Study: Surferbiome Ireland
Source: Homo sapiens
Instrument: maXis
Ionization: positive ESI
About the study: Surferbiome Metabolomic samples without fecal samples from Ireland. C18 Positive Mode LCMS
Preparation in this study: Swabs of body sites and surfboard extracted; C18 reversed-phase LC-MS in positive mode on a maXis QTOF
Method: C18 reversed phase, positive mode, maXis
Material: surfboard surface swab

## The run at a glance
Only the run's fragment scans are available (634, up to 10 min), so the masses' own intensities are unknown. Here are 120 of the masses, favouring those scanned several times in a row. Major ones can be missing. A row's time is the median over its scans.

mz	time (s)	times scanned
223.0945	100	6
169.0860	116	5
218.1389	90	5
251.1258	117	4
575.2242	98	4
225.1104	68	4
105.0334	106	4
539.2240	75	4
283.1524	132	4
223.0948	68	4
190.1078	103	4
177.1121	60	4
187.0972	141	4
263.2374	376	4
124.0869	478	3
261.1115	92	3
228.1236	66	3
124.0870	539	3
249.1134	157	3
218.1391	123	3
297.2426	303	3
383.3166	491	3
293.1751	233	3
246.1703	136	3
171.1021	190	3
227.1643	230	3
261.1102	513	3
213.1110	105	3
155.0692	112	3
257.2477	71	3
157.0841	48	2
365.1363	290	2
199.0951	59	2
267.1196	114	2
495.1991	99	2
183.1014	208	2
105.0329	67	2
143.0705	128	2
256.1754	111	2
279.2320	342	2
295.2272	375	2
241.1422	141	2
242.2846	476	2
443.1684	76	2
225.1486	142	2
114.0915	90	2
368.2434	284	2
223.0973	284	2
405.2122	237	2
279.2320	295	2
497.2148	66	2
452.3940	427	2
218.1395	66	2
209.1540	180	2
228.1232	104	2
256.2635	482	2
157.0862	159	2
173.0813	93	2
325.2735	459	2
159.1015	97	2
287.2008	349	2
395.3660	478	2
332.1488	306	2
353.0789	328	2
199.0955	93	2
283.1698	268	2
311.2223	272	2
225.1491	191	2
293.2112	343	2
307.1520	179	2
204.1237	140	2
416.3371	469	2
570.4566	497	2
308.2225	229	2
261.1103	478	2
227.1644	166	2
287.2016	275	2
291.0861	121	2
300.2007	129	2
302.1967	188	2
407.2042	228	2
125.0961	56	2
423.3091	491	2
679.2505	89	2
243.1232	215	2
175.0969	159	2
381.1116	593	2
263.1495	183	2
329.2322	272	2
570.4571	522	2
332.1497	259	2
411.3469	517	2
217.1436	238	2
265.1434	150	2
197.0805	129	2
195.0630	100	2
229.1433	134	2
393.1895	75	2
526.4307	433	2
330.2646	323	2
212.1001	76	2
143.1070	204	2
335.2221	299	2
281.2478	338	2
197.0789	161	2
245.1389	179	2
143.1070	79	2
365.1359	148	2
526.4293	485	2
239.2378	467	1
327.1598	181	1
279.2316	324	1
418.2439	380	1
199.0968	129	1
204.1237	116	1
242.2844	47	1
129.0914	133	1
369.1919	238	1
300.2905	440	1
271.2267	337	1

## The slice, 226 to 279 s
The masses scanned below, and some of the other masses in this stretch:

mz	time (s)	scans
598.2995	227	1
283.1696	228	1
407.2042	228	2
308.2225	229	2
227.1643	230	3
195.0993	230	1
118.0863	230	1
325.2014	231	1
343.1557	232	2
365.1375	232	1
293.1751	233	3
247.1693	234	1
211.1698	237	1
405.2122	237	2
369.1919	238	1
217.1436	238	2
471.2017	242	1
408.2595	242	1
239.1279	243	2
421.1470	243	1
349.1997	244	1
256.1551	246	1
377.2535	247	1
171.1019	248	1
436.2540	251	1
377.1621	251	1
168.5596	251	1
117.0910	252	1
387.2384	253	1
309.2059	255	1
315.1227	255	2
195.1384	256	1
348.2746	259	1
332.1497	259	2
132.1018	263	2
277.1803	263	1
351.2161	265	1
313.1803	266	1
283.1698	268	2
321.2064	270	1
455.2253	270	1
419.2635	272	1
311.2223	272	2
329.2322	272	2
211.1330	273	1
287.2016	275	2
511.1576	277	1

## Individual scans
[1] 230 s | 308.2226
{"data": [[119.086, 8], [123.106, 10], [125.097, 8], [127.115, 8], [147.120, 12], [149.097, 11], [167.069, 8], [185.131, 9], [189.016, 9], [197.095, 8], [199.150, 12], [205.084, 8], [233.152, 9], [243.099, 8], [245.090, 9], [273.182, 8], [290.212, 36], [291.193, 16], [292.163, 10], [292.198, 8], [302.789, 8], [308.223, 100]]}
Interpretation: The ion is C18H30NO3+. This scan alone may not settle the call.

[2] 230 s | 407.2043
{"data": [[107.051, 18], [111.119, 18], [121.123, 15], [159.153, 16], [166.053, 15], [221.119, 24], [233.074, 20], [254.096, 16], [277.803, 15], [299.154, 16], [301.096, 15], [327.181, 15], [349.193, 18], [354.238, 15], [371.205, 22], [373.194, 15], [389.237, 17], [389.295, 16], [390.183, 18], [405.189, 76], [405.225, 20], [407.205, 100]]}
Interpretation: Formula: undetermined. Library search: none.

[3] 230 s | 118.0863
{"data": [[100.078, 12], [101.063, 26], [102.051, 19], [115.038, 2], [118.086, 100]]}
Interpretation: The ion is C5H12NO2+.

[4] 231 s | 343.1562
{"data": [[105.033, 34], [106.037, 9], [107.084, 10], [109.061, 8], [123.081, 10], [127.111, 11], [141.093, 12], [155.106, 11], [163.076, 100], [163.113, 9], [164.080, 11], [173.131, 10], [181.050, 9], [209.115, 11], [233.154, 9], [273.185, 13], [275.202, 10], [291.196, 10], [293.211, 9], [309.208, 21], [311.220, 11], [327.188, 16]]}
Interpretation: [M+H]+ of C20H22O5; a weak lead is Di(propylene glycol) dibenzoate, CC(COCC(C)OC(=O)c1ccccc1)OC(=O)c1ccccc1 or something close to it. (p = 0.57).
Assigned peaks: 181.050: C9H9O4+; 163.076: C10H11O2+; 155.106: C9H15O2+; 127.111: C8H15O+; 123.081: C8H11O+; 107.084: C8H11+; 105.033: C7H5O+
Candidates for C20H22O5 [M+H]+, with the chance of each: Di(propylene glycol) dibenzoate, CC(COCC(C)OC(=O)c1ccccc1)OC(=O)c1ccccc1 (0.40); other (0.60)

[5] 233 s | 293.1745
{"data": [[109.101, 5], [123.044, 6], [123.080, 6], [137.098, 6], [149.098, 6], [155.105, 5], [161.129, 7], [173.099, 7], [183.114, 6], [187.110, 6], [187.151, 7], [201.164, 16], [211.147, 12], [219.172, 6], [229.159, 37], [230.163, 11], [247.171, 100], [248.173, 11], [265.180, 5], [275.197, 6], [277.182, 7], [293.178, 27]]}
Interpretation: C17H25O4+; most likely C17H24O4 as [M+H]+. No structure assigned. (p = 0.76).
Assigned peaks: 293.178: C17H25O4+ (precursor); 265.180: C16H25O3+ (CO lost); 247.171: C16H23O2+ (CH2O2 lost); 229.159: C16H21O+ (CH2O2 + H2O lost); 201.164: C15H21+ (C2H4O4 lost); 123.080: C8H11O+; 123.044: C7H7O2+; 109.101: C8H13+

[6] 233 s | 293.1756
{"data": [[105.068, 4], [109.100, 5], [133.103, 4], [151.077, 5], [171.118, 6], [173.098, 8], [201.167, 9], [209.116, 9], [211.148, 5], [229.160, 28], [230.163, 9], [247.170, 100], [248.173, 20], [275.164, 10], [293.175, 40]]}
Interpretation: C17H25O4+; most likely C17H24O4 as [M+H]+. No structure assigned. This scan alone may not settle the call. (p = 0.70).
Assigned peaks: 293.175: C17H25O4+ (precursor); 275.164: C17H23O3+ (H2O lost); 247.170: C16H23O2+ (CH2O2 lost); 229.160: C16H21O+ (CH2O2 + H2O lost); 211.148: C16H19+; 209.116: C12H17O3+ (C5H8O lost); 171.118: C13H15+

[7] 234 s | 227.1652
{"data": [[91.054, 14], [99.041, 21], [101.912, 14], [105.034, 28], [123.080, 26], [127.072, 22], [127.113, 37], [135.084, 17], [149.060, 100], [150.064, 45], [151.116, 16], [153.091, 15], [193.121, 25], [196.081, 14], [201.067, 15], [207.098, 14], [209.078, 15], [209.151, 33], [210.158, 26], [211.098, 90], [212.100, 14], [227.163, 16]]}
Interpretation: Best ion formula, uncertain: C13H23O3+. Much of the strong signal is not assigned to this ion.

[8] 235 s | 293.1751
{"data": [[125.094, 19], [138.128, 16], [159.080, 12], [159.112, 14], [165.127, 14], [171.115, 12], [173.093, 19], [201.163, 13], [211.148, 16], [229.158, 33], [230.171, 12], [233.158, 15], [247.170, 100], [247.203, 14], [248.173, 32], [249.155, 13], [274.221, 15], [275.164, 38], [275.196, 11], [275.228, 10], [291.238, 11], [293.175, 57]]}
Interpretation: C17H25O4+; most likely C17H24O4 as [M+H]+. No structure assigned.

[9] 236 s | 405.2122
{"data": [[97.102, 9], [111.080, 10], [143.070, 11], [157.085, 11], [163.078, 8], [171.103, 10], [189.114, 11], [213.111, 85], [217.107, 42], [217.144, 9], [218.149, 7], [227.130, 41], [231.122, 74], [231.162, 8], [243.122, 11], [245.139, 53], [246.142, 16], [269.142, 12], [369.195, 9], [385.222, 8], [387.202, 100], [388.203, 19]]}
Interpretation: Best ion formula, uncertain: C19H33O9+.
Assigned peaks: 387.202: C19H31O8+ (H2O lost); 245.139: C12H21O5+; 243.122: C12H19O5+; 231.122: C11H19O5+; 217.144: C11H21O4+; 217.107: C10H17O5+; 213.111: C11H17O4+; 157.085: C8H13O3+; 143.070: C7H11O3+; 111.080: C7H11O+; 97.102: C7H13+

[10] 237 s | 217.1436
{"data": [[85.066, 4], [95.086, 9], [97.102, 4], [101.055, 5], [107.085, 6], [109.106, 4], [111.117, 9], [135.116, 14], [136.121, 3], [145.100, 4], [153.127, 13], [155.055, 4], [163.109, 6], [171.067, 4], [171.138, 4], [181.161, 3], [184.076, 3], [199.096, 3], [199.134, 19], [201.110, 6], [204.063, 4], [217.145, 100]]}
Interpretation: The ion is C11H21O4+.

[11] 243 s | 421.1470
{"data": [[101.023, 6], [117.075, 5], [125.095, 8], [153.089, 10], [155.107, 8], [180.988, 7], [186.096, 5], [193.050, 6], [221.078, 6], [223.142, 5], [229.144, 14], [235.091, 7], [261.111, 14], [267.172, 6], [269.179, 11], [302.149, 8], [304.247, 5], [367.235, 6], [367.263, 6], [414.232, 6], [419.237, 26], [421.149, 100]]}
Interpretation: By mass alone: 101.023 C4H5O3+. Formula: undetermined. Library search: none.

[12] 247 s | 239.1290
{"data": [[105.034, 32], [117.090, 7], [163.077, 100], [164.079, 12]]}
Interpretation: Best ion formula, uncertain: C13H19O4+. This scan alone may not settle the call.

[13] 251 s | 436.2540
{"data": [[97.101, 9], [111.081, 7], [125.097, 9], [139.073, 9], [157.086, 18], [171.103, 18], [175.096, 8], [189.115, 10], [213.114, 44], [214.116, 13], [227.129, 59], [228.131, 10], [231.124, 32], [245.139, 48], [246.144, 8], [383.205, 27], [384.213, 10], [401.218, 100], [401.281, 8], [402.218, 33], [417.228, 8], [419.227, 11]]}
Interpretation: The ion is C20H38NO9+. (p = 0.99).
Assigned peaks: 419.227: C20H35O9+ (NH3 lost); 401.218: C20H33O8+ (H2O + NH3 lost); 383.205: C20H31O7+ (2 H2O + NH3 lost); 245.139: C12H21O5+; 231.124: C11H19O5+; 227.129: C15H17NO+•; 213.114: C14H15NO+•; 189.115: C12H15NO+•; 175.096: C8H15O4+; 171.103: C9H15O3+; 157.086: C8H13O3+; 125.097: C8H13O+; 111.081: C7H11O+; 97.101: C7H13+

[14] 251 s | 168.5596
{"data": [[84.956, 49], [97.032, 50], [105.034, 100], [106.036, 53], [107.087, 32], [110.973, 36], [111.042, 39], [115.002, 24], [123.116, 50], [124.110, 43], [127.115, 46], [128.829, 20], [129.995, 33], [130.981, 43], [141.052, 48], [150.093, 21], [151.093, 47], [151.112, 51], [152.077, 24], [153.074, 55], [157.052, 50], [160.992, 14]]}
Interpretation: Formula: undetermined. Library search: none.

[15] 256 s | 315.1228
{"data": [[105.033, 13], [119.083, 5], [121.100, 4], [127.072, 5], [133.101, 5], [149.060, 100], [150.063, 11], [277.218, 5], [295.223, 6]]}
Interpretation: C18H19O5+; most likely C18H18O5 as [M+H]+. No structure assigned. (p = 0.81).
Assigned peaks: 149.060: C9H9O2+; 133.101: C10H13+; 121.100: C9H13+; 105.033: C7H5O+
Candidates for C18H18O5 [M+H]+, with the chance of each: Diethylene glycol dibenzoate, O=C(OCCOCCOC(=O)c1ccccc1)c1ccccc1 (0.43); other (0.57)

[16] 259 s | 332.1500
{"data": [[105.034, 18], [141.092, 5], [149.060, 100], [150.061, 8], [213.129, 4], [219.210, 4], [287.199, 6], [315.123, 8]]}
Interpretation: The ion is C18H22NO5+. (p = 0.98).
Assigned peaks: 315.123: C18H19O5+ (NH3 lost); 213.129: C15H17O+; 149.060: C9H9O2+; 141.092: C8H13O2+; 105.034: C7H5O+

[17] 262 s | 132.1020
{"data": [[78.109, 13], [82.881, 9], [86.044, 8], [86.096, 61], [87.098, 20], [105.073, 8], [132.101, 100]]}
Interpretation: C6H14NO2+; most likely C6H13NO2 as [M+H]+. No structure assigned. (p = 0.96). Likely class: Carboxylic acids and derivatives.
Assigned peaks: 132.101: C6H14NO2+ (precursor); 86.096: C5H12N+ (CH2O2 lost)
Candidates for C6H13NO2 [M+H]+, with the chance of each: Leucine, CC(C)CC(N)C(=O)O (0.26); Isoleucine, CCC(C)C(N)C(=O)O (0.03); other (0.71)

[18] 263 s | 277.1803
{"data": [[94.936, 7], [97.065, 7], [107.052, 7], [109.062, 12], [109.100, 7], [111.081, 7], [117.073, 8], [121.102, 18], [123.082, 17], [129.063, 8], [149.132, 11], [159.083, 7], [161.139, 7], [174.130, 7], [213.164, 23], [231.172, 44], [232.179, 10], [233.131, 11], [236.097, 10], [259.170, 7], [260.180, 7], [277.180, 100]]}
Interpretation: The ion is C17H25O3+.

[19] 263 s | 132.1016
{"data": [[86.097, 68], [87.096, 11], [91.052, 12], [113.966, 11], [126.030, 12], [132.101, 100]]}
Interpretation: C6H14NO2+; most likely C6H13NO2 as [M+H]+. No structure assigned. (p = 0.83). Likely class: Carboxylic acids and derivatives.
Assigned peaks: 132.101: C6H14NO2+ (precursor); 86.097: C5H12N+ (CH2O2 lost)
Candidates for C6H13NO2 [M+H]+, with the chance of each: Leucine, CC(C)CC(N)C(=O)O (0.26); other (0.74)

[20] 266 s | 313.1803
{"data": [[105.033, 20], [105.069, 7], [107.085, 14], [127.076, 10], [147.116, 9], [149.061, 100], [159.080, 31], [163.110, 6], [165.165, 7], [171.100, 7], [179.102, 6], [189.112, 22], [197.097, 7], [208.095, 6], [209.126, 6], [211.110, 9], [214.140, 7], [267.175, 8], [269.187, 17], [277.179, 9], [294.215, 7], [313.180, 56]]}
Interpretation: The ion is C20H25O3+. (p = 0.97).
Assigned peaks: 313.180: C20H25O3+ (precursor); 267.175: C19H23O+ (CH2O2 lost); 197.097: C14H13O+; 159.080: C11H11O+; 149.061: C9H9O2+; 147.116: C11H15+; 127.076: C7H11O2+; 107.085: C8H11+; 105.033: C7H5O+
Candidates for C20H24O3 [M+H]+, with the chance of each: Estrone acetate, CC(=O)Oc1ccc2c(c1)CCC1C2CCC2(C)C(=O)CCC12 (0.25); CC12CCC3c4ccc(CC(=O)O)cc4CCC3C1CCC2=O (0.04); other (0.71)

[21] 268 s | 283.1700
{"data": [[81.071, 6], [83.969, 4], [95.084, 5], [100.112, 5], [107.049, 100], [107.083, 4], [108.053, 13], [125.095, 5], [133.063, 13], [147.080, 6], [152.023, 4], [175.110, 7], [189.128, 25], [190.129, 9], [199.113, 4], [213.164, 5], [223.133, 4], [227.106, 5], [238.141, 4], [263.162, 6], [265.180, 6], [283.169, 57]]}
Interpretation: C19H23O2+; most likely C19H22O2 as [M+H]+. No structure assigned. (p = 0.78).
Assigned peaks: 283.169: C19H23O2+ (precursor); 227.106: C15H15O2+ (C4H8 lost); 213.164: C16H21+ (C3H2O2 lost); 199.113: C14H15O+ (C5H8O lost); 189.128: C13H17O+ (C6H6O lost); 147.080: C10H11O+; 107.049: C7H7O+; 81.071: C6H9+

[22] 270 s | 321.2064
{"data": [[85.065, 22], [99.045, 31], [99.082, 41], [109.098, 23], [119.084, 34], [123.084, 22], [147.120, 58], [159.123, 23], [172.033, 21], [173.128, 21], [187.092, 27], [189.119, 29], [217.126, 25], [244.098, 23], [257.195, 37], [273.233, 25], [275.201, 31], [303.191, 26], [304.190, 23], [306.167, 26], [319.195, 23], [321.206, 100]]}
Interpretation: Best ion formula, uncertain: C19H29O4+. Much of the strong signal is not assigned to this ion.

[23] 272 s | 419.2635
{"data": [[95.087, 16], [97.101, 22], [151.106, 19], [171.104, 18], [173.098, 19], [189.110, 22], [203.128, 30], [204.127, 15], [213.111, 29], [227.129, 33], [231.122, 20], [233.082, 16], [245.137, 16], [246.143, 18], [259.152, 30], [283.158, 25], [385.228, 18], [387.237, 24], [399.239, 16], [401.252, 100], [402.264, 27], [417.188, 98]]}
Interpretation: Losses from the precursor: H2O to 401.252, CH4O to 387.237. By mass alone: 97.101 C7H13+. Formula: undetermined. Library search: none.

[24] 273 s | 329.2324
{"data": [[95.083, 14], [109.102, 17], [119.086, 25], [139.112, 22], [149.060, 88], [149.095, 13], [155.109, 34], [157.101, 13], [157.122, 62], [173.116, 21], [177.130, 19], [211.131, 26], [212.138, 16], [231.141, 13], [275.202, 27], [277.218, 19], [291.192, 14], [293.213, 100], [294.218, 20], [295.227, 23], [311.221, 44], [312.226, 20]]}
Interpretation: C18H33O5+; most likely C18H32O5 as [M+H]+. No structure assigned. This scan alone may not settle the call. (p = 0.77).
Assigned peaks: 311.221: C18H31O4+ (H2O lost); 293.213: C18H29O3+ (2 H2O lost); 275.202: C18H27O2+ (3 H2O lost); 157.122: C9H17O2+; 157.101: C12H13+; 149.060: C9H9O2+; 139.112: C9H15O+; 119.086: C9H11+; 109.102: C8H13+

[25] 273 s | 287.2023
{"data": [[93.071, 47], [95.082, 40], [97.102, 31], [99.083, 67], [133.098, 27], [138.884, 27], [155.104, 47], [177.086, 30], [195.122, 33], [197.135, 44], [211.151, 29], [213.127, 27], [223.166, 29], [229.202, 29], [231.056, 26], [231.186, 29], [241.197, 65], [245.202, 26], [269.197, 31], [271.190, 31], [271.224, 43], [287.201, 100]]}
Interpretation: Best ion formula, uncertain: C19H27O2+. This scan alone may not settle the call. Much of the strong signal is not assigned to this ion.

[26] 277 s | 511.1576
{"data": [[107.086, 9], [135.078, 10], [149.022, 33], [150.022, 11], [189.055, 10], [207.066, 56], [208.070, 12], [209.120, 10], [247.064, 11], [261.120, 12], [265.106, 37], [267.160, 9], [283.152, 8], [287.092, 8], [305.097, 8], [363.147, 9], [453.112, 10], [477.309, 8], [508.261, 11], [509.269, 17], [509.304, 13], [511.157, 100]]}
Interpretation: By mass alone: 107.086 C8H11+. Ranked ion formulas (unconfirmed): C22H27N2O12+ 0.13. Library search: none.

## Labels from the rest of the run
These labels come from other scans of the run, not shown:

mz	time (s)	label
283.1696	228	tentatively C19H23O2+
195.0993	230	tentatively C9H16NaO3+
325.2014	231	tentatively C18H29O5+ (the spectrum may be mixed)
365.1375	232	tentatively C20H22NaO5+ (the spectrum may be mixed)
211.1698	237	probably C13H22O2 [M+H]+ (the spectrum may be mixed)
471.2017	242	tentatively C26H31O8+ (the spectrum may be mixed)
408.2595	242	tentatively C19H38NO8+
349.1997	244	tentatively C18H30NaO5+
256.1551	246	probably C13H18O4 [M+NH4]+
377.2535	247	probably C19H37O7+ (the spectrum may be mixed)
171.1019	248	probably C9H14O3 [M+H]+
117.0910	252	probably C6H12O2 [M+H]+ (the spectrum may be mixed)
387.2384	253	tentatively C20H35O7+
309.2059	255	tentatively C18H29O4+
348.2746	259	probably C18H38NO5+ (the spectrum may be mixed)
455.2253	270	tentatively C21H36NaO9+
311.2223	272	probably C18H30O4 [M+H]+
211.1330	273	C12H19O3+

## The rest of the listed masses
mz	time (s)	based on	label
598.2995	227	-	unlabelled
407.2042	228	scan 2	unlabelled
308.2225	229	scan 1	probably C18H30NO3+
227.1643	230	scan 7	tentatively C13H23O3+ (the spectrum may be mixed)
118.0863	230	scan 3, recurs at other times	probably C5H12NO2+ (perhaps background, or a peak's tail)
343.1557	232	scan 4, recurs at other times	tentatively Di(propylene glycol) dibenzoate or an isomer, C20H22O5 [M+H]+, usually a lab contaminant (perhaps background, or a peak's tail)
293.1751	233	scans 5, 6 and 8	probably C17H24O4 [M+H]+
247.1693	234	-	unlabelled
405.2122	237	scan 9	tentatively C19H33O9+
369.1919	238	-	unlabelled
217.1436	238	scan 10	probably C11H21O4+
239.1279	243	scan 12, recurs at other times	tentatively C13H19O4+ (perhaps background, or a peak's tail)
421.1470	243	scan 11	unlabelled
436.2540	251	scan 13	C20H38NO9+
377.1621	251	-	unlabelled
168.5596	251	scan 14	unlabelled
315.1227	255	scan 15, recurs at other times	probably C18H18O5 [M+H]+ (perhaps background, or a peak's tail)
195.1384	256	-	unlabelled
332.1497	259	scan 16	C18H22NO5+
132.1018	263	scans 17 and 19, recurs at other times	probably C6H13NO2 [M+H]+ (perhaps background, or a peak's tail)
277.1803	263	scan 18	probably C17H25O3+
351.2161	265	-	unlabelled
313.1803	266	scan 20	C20H25O3+
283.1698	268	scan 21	probably C19H22O2 [M+H]+
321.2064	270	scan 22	tentatively C19H29O4+ (the spectrum may be mixed)
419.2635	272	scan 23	unlabelled
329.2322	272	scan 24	probably C18H32O5 [M+H]+
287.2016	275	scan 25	tentatively C19H27O2+ (the spectrum may be mixed)
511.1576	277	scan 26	unlabelled